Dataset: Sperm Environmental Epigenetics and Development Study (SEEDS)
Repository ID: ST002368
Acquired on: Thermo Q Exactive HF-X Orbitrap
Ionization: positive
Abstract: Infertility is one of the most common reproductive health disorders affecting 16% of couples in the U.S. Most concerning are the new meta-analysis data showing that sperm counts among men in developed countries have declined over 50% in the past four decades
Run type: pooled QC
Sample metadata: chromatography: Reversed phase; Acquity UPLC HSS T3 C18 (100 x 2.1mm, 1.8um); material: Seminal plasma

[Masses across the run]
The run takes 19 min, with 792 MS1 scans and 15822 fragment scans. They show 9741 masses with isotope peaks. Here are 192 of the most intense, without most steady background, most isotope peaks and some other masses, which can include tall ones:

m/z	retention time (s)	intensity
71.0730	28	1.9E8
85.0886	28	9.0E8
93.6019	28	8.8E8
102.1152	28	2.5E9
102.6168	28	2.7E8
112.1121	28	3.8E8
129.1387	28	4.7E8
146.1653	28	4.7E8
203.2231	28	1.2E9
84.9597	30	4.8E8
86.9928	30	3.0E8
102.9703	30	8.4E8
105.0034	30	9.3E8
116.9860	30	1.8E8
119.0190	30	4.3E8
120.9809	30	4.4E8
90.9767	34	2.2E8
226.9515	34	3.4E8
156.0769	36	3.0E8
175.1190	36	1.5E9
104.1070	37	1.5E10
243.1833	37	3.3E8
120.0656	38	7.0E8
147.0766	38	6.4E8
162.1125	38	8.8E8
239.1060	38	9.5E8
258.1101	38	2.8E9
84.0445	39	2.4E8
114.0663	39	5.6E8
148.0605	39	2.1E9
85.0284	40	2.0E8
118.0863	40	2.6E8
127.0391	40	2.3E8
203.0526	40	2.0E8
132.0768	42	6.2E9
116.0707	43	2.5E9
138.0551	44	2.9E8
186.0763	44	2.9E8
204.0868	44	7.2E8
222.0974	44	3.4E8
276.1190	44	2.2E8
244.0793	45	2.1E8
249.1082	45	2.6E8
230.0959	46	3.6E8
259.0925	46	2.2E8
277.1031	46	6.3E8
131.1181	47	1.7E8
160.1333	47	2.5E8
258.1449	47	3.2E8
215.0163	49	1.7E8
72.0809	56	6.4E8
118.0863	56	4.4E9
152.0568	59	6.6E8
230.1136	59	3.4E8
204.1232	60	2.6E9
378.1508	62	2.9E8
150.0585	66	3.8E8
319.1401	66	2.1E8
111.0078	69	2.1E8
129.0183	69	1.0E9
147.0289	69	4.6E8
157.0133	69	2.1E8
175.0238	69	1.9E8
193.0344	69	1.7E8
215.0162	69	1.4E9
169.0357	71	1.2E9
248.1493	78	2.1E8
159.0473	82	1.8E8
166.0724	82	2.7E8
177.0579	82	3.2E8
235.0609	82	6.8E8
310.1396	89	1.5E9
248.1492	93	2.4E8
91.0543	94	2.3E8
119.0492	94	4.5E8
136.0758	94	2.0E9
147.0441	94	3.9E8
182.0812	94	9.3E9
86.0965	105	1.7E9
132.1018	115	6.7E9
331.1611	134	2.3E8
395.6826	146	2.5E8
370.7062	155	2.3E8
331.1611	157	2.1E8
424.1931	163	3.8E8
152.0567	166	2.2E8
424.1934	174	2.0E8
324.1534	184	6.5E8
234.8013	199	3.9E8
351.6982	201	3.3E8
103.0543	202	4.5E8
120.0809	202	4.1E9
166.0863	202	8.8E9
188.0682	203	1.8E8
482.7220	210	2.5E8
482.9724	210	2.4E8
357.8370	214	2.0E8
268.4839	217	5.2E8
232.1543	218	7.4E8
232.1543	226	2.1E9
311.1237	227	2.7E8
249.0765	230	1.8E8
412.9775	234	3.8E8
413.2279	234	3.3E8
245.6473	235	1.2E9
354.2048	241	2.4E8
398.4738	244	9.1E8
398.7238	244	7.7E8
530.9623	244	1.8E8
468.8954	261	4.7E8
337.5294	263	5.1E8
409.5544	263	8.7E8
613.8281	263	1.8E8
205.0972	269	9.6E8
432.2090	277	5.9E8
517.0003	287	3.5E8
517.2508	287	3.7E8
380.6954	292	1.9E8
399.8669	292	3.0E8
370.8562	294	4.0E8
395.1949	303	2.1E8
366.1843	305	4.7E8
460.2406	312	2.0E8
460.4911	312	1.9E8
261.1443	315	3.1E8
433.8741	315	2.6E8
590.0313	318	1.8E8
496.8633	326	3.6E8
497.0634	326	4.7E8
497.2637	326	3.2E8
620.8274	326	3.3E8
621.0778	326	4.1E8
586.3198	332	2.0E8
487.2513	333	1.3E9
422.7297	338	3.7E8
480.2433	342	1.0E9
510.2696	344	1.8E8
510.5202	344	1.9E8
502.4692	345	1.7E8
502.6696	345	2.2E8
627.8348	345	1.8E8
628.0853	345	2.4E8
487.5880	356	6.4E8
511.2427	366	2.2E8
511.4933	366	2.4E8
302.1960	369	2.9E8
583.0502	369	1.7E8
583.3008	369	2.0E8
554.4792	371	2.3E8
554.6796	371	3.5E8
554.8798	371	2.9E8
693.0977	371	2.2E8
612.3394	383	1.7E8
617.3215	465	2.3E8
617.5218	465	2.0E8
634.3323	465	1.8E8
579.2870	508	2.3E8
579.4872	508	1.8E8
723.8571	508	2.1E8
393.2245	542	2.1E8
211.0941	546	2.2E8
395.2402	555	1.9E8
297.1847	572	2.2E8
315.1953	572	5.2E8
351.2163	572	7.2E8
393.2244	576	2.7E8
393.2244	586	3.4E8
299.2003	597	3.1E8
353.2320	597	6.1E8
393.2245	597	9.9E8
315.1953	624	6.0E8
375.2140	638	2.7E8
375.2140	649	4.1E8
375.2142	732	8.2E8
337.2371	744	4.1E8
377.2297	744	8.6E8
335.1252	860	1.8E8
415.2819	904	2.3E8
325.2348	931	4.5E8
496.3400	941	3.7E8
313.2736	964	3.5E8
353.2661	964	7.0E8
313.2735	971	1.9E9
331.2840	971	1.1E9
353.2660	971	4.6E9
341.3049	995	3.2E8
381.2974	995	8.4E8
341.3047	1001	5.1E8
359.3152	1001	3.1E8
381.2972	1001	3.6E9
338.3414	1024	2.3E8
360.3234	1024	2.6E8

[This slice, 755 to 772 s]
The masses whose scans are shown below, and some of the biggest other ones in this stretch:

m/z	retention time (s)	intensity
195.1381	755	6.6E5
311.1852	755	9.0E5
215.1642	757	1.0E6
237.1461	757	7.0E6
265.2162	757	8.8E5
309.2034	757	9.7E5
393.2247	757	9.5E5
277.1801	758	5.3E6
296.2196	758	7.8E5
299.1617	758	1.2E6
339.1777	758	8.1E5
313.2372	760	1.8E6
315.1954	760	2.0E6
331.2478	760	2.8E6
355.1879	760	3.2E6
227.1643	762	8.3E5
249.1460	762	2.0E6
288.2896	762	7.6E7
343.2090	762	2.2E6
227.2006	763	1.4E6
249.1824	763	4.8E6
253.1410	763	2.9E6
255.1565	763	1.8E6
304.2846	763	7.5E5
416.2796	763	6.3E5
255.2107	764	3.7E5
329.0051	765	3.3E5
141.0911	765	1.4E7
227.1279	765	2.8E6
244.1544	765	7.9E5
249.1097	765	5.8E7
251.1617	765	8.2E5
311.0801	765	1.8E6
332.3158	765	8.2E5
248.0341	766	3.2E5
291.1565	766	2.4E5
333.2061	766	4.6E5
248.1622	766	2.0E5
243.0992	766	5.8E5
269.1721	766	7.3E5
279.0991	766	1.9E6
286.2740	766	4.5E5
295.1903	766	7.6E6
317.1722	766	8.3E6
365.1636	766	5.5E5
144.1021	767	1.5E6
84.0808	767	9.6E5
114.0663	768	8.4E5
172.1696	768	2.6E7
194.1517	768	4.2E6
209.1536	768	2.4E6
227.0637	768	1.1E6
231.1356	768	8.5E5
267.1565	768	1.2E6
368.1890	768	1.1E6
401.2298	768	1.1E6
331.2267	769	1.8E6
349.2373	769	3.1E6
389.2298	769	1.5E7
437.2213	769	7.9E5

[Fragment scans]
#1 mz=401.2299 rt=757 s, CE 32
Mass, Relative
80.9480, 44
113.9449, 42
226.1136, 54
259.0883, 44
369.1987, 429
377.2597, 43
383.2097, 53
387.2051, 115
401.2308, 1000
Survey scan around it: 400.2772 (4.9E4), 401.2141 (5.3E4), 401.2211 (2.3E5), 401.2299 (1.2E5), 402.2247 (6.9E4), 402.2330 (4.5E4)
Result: The ion is C22H34NaO5+. A better scan would help confirm this. The spectrum may be mixed.

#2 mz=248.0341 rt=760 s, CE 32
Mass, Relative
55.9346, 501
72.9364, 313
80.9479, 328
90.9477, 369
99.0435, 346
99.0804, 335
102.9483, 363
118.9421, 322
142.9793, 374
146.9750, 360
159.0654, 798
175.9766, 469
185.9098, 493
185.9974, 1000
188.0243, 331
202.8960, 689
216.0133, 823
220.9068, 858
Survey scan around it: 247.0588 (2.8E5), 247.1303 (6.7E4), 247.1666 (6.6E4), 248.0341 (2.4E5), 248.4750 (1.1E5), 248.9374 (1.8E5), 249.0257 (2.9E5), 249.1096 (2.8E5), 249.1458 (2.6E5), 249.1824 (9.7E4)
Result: Likely inorganic or metal-containing ion. (p = 0.80) The spectrum may be mixed.

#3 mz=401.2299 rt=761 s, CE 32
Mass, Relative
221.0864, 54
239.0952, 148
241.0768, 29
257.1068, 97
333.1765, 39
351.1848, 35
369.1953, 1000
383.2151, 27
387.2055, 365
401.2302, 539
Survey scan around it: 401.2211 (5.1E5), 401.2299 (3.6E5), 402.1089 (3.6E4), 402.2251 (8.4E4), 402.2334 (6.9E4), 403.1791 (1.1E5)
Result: Tentative composition C22H34NaO5+. A better scan would help confirm this. Some main peaks are unassigned, so the spectrum may be mixed. The spectrum may be mixed.

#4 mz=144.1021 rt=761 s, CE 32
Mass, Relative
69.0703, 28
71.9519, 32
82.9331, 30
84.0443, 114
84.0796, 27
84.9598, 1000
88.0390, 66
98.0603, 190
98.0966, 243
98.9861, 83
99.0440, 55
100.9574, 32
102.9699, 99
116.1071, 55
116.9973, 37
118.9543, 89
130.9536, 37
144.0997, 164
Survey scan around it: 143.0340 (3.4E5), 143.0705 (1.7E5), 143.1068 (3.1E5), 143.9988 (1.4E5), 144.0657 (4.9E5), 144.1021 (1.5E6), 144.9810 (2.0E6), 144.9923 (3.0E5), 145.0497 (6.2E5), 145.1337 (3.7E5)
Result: Neutral losses: CH2O2 to 98.0966, C2H6O to 98.0603. Peaks explained: 116.1071 C6H14NO+, 99.0440 C5H7O2+, 98.0966 C6H12N+, 98.0603 C5H8NO+, 88.0390 C3H6NO2+, 84.0443 C4H6NO+. The ion is C7H14NO2+. Some main peaks are unassigned, so the spectrum may be mixed.

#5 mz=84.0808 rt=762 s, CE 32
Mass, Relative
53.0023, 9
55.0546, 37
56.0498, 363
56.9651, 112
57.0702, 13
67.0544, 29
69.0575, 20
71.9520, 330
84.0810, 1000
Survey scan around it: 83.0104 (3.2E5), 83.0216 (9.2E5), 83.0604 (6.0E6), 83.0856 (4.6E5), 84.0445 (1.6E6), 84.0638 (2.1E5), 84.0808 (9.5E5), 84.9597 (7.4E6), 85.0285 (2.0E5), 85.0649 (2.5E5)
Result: Neutral losses: C2H4 to 56.0498. The ion is C5H10N+. A better scan would help confirm this. The spectrum may be mixed.

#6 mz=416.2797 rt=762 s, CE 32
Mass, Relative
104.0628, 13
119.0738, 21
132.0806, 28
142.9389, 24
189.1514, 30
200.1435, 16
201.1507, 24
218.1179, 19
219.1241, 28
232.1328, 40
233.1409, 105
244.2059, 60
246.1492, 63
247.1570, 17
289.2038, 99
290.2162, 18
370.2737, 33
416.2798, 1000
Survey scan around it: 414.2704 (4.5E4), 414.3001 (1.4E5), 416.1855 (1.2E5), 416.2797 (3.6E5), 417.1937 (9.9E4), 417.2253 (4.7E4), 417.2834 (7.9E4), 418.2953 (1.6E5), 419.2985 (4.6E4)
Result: The ion is C25H38NO4+. (p = 0.98)

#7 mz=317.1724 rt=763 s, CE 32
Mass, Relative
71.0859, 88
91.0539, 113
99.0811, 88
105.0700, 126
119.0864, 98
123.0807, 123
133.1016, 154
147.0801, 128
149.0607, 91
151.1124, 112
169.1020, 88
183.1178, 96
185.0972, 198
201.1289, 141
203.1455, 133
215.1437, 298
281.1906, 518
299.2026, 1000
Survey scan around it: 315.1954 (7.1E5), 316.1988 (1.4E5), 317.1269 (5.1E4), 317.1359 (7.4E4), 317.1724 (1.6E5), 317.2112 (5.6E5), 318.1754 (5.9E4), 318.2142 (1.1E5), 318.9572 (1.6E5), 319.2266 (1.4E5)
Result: Tentative composition C17H26NaO4+. A better scan would help confirm this. The spectrum may be mixed.

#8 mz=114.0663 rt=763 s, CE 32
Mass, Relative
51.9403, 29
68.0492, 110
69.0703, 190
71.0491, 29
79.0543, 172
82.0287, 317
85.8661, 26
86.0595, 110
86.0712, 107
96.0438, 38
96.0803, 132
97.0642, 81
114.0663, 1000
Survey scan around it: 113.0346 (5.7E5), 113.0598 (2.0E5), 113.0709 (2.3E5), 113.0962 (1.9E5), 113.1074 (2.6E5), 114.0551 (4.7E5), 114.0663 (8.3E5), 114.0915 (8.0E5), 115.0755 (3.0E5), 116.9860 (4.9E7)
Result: Neutral losses: CO to 86.0712. Tentative composition C4H8N3O+. The spectrum may be mixed.

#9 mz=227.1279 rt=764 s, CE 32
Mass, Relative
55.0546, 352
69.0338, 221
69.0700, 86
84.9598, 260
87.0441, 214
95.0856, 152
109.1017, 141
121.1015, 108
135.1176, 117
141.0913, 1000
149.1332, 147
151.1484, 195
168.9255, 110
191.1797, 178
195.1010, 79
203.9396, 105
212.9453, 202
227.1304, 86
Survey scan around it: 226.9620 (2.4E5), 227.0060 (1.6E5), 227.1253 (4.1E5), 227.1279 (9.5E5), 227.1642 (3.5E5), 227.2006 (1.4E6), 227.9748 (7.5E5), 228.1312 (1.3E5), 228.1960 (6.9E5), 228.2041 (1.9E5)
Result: Assigned product ions: 149.1332 C11H17+, 141.0913 C8H13O2+, 95.0856 C7H11+, 87.0441 C4H7O2+, 69.0338 C4H5O+, 55.0546 C4H7+. Ion C12H19O4+, likely [M+H]+ of C12H18O4; structure open. (p = 0.92).
Chance of each structure for C12H18O4 [M+H]+: 1,3-Butyleneglycol dimethacrylate, C=C(C)C(=O)OCCC(C)OC(=O)C(=C)C: 0.34; Butane-1,4-diyl bis(2-methylprop-2-enoate), C=C(C)C(=O)OCCCCOC(=O)C(=C)C: 0.27; 4-but-3-enoyloxybutyl but-3-enoate, C=CCC(=O)OCCCCOC(=O)CC=C: 0.06; [3-[(E)-but-2-enoyl]oxy-2-methylpropyl] (E)-but-2-enoate, CC=CC(=O)OCC(C)COC(=O)C=CC: 0.05; other: 0.28

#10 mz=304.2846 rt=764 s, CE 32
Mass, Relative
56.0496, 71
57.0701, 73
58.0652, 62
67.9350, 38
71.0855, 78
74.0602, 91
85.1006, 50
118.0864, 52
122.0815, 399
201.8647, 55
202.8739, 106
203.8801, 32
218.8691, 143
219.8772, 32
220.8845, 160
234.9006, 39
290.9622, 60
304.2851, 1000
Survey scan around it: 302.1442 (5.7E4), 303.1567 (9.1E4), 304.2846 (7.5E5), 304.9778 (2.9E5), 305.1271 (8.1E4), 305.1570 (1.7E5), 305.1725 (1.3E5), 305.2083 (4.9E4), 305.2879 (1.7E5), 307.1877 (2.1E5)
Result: Tentatively N,N-bis(2-hydroxyethyl)tridecan-1-amine oxide, CCCCCCCCCCCCC[N+]([O-])(CCO)CCO or a related isomer (C17H37NO3, [M+H]+). A better scan would help confirm this. (p = 0.62)

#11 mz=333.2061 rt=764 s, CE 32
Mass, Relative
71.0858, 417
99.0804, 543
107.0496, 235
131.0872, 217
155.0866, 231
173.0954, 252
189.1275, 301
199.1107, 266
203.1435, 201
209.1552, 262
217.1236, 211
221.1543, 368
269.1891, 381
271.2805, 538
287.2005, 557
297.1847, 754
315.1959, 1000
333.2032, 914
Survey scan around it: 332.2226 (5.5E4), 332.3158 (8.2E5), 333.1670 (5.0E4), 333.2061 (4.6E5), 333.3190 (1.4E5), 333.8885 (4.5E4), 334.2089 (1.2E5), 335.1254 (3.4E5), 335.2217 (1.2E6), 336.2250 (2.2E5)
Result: Assigned product ions: 315.1959 C20H27O3+, 297.1847 C20H25O2+. The ion is C20H29O4+. (p = 0.99).
Chance of each structure: CCCCCC(=O)C=CC1C=CC(=O)C1CC=CCCCC(=O)O as [M+H]+: 0.24; 15-dehydro-prostaglandin I2, CCCCCC(=O)C=CC1C(O)CC2OC(=CCCCC(=O)O)CC21 as [M+H-H2O]+: 0.23; other: 0.53

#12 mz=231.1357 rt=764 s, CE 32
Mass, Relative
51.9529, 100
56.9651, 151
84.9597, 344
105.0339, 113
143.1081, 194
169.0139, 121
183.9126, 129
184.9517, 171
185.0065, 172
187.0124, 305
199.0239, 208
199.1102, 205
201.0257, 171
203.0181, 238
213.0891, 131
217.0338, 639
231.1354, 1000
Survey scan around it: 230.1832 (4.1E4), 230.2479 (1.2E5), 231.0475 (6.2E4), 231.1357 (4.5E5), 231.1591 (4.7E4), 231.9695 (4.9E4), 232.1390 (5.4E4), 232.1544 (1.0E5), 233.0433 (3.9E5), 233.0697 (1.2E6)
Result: Neutral losses: CH4O to 199.1102. Tentative composition C13H20NaO2+. This ion alone may not settle the call. Some main peaks are unassigned, so the spectrum may be mixed.

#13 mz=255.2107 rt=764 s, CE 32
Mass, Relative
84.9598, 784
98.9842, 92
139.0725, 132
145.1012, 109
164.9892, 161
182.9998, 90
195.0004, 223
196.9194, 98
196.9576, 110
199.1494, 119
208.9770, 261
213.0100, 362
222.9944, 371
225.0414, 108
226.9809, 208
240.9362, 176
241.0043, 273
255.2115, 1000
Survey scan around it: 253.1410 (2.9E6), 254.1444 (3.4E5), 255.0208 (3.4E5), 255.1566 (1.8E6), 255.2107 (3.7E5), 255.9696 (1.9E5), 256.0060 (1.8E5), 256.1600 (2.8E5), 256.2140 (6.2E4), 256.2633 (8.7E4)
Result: The ion is C19H27+. This ion alone may not settle the call. The spectrum may be mixed.

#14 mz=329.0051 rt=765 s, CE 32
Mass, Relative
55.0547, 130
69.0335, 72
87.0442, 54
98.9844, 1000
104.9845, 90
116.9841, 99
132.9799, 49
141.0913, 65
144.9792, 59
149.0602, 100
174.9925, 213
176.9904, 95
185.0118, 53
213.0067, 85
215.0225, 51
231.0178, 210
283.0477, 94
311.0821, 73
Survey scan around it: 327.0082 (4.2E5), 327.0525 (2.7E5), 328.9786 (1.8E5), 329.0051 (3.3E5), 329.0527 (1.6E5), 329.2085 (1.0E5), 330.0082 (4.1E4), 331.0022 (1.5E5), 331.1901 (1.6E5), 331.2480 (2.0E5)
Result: Tentative composition C9H19Cl3O4P+. The selected precursor is its M+2 isotope peak. The spectrum may be mixed.

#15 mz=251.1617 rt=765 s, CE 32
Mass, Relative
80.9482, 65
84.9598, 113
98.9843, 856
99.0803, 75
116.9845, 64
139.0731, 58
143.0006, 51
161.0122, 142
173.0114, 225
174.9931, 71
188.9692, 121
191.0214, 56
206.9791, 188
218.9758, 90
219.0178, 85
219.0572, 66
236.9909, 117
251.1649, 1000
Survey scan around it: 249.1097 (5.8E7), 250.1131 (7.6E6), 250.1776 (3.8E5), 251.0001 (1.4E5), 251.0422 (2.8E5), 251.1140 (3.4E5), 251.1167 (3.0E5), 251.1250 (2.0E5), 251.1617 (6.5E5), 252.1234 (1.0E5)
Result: Low-mass fragments fit 99.0803 C6H11O+. The spectrum may be mixed.

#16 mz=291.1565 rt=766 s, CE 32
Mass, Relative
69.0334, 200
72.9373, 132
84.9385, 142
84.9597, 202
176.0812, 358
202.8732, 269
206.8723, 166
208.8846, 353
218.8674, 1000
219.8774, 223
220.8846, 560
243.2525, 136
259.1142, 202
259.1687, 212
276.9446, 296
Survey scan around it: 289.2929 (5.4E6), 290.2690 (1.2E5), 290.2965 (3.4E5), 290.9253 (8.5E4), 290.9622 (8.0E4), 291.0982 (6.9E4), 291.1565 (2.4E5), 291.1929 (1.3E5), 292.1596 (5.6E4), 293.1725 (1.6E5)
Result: Likely inorganic or metal-containing ion. (p = 0.80) The spectrum may be mixed.

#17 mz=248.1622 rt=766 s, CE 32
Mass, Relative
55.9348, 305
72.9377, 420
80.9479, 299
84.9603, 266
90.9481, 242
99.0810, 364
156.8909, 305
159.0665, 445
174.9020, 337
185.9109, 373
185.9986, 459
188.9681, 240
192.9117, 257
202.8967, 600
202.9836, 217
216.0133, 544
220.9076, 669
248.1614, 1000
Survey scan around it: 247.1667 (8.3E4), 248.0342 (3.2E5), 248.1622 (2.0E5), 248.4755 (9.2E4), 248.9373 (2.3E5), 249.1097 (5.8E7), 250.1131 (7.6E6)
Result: Low-mass fragments fit 159.0665 C8H7N4+, 99.0810 C6H11O+. The spectrum may be mixed.

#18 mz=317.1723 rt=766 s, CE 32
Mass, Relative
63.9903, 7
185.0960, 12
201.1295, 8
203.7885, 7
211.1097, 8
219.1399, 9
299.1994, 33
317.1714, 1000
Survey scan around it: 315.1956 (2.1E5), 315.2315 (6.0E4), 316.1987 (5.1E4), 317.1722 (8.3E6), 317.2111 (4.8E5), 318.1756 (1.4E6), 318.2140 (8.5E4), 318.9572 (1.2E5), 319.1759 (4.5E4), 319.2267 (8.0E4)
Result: Tentative composition C17H26NaO4+. A better scan would help confirm this.

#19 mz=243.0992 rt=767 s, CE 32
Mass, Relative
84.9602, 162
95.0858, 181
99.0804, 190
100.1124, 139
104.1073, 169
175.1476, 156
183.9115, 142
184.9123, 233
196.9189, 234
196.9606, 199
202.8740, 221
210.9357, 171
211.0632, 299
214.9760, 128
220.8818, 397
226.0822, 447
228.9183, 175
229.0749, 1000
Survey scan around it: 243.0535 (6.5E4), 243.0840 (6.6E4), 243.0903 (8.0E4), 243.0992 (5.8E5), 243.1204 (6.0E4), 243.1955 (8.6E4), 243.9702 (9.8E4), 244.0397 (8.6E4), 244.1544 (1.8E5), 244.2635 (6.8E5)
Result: Low-mass fragments fit 100.1124 C6H14N+, 99.0804 C6H11O+, 95.0858 C7H11+.

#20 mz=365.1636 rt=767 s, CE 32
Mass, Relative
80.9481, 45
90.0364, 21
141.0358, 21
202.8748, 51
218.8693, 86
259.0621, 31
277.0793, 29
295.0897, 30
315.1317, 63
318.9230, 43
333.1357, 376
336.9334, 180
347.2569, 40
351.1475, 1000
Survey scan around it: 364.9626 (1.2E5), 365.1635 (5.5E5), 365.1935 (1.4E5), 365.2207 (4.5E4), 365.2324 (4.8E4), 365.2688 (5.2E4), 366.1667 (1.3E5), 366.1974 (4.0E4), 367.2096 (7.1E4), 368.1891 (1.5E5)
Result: Formula candidates: C16H29O7S+, score 0.09.

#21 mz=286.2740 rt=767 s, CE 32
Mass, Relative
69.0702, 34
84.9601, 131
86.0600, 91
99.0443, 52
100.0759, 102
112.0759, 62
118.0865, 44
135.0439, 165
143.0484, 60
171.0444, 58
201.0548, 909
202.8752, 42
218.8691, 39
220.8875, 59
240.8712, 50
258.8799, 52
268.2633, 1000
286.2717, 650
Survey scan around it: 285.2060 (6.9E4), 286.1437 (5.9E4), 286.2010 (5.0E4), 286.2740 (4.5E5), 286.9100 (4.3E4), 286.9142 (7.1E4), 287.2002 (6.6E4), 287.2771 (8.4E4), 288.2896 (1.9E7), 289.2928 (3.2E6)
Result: Neutral losses: H2O to 268.2633. Low-mass fragments fit 100.0759 C5H10NO+, 86.0600 C4H8NO+.

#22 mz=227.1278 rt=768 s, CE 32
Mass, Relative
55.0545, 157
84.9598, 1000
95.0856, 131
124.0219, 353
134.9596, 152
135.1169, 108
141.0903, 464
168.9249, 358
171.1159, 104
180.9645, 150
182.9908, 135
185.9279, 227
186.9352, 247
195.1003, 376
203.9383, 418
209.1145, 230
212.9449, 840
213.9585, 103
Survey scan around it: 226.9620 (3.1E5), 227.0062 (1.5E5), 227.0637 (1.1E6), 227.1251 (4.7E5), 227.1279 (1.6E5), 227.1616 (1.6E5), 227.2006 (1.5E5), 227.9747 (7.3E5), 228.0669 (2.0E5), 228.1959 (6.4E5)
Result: The ion is C12H19O4+. A better scan would help confirm this. The spectrum may be mixed.

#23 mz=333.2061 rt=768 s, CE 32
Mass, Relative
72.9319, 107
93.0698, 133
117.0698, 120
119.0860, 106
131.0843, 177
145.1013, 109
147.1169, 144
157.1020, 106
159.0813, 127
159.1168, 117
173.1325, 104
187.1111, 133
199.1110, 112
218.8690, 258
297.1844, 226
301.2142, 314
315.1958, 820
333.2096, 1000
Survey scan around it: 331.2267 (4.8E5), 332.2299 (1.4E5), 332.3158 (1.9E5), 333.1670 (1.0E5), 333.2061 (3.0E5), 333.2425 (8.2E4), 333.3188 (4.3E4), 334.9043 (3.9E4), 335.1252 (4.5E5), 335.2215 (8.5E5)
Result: Neutral losses: H2O to 315.1958, 2 H2O to 297.1844. Low-mass fragments fit 159.1168 C12H15+, 147.1169 C11H15+, 145.1013 C11H13+, 117.0698 C9H9+, 93.0698 C7H9+.

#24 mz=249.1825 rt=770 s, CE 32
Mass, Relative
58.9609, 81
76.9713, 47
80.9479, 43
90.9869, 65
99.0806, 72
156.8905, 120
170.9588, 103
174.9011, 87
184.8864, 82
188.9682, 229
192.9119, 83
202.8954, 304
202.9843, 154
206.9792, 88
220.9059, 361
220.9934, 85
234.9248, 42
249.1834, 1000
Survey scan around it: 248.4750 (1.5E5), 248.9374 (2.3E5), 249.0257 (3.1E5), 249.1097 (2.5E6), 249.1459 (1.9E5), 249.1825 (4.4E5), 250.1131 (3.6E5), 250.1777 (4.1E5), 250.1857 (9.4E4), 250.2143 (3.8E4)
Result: Likely inorganic or metal-containing ion. (p = 0.80) The spectrum may be mixed.

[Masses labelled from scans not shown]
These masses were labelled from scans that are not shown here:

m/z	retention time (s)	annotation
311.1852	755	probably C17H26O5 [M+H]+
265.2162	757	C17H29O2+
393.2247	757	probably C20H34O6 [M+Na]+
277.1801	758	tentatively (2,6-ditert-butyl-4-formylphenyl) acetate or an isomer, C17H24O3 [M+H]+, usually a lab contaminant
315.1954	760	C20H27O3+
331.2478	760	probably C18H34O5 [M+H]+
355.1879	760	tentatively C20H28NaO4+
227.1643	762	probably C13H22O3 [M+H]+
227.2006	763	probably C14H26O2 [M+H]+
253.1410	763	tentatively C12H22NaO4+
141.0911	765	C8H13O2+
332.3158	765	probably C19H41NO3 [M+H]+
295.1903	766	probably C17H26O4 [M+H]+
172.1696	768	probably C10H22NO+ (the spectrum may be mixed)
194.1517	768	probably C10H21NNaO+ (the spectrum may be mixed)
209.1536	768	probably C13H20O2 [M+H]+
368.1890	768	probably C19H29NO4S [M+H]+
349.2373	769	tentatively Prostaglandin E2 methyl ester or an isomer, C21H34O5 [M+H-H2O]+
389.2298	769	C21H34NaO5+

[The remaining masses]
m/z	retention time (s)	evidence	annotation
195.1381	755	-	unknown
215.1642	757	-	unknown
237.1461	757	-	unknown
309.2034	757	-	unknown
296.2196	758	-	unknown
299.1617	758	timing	probably [M+Na]+ of the molecule that gives 277.1801 (tentatively (2,6-ditert-butyl-4-formylphenyl) acetate or an isomer), usually a lab contaminant
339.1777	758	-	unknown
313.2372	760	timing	probably [M+H-H2O]+ of the molecule that gives 331.2478 (C18H34O5)
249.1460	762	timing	probably [M+Na]+ of the molecule that gives 227.1643 (C13H22O3)
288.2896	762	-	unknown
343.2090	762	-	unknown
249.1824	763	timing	probably [M+Na]+ of the molecule that gives 227.2006 (C14H26O2)
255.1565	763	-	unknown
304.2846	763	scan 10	tentatively N,N-bis(2-hydroxyethyl)tridecan-1-amine oxide or an isomer, C17H37NO3 [M+H]+, usually a lab contaminant
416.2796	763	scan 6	C25H38NO4+
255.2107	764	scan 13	probably C19H27+ (the spectrum may be mixed)
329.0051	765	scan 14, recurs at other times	perhaps an isotope peak of C9H19Cl3O4P+ (perhaps background, or a peak's tail)
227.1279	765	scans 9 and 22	probably C12H18O4 [M+H]+
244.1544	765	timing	probably [M+NH4]+ of the molecule that gives 227.1279 (C12H18O4)
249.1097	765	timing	probably [M+Na]+ of the molecule that gives 227.1279 (C12H18O4)
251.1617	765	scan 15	unknown
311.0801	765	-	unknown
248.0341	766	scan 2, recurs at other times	probably an inorganic or metal-containing ion (perhaps background, or a peak's tail)
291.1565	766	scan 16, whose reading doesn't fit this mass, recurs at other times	unknown (perhaps background, or a peak's tail)
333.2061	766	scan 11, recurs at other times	C20H29O4+ (perhaps background, or a peak's tail)
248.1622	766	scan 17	unknown
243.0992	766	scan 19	unknown
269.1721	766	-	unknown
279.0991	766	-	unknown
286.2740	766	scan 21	unknown
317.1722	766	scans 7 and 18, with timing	probably [M+Na]+ of the molecule that gives 295.1903 (C17H26O4)
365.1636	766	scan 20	unknown
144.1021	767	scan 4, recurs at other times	probably C7H14NO2+ (the spectrum may be mixed) (perhaps background, or a peak's tail)
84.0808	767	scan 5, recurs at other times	probably C5H10N+ (the spectrum may be mixed) (perhaps background, or a peak's tail)
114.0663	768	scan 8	tentatively C4H8N3O+ (the spectrum may be mixed)
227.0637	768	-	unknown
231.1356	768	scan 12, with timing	probably [M+Na]+ of the molecule that gives 209.1536 (C13H20O2)
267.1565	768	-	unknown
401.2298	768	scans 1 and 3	probably C22H34NaO5+ (the spectrum may be mixed)
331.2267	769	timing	probably [M+H-2H2O]+ of the molecule that gives 349.2373 (tentatively Prostaglandin E2 methyl ester or an isomer)
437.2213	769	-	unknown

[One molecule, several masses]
- At 758 s, 2 masses probably come from one molecule, tentatively (2,6-ditert-butyl-4-formylphenyl) acetate or an isomer (C17H24O3), usually a lab contaminant: 277.1801 [M+H]+ and 299.1617 [M+Na]+.
- At 760 s, 2 masses probably come from one molecule, C18H34O5: 331.2478 [M+H]+ and 313.2372 [M+H-H2O]+.
- At 762 s, 2 masses probably come from one molecule, C13H22O3: 227.1643 [M+H]+ and 249.1460 [M+Na]+.
- At 763 s, 2 masses probably come from one molecule, C14H26O2: 227.2006 [M+H]+ and 249.1824 [M+Na]+.
- At 765 s, 3 masses probably come from one molecule, C12H18O4: 227.1279 [M+H]+, 249.1097 [M+Na]+ and 244.1544 [M+NH4]+.
- At 766 s, 2 masses probably come from one molecule, C17H26O4: 295.1903 [M+H]+ and 317.1722 [M+Na]+.
- At 768 s, 2 masses probably come from one molecule, C13H20O2: 209.1536 [M+H]+ and 231.1356 [M+Na]+.
- At 769 s, 2 masses probably come from one molecule, tentatively Prostaglandin E2 methyl ester or an isomer (C21H34O5): 349.2373 [M+H-H2O]+ and 331.2267 [M+H-2H2O]+.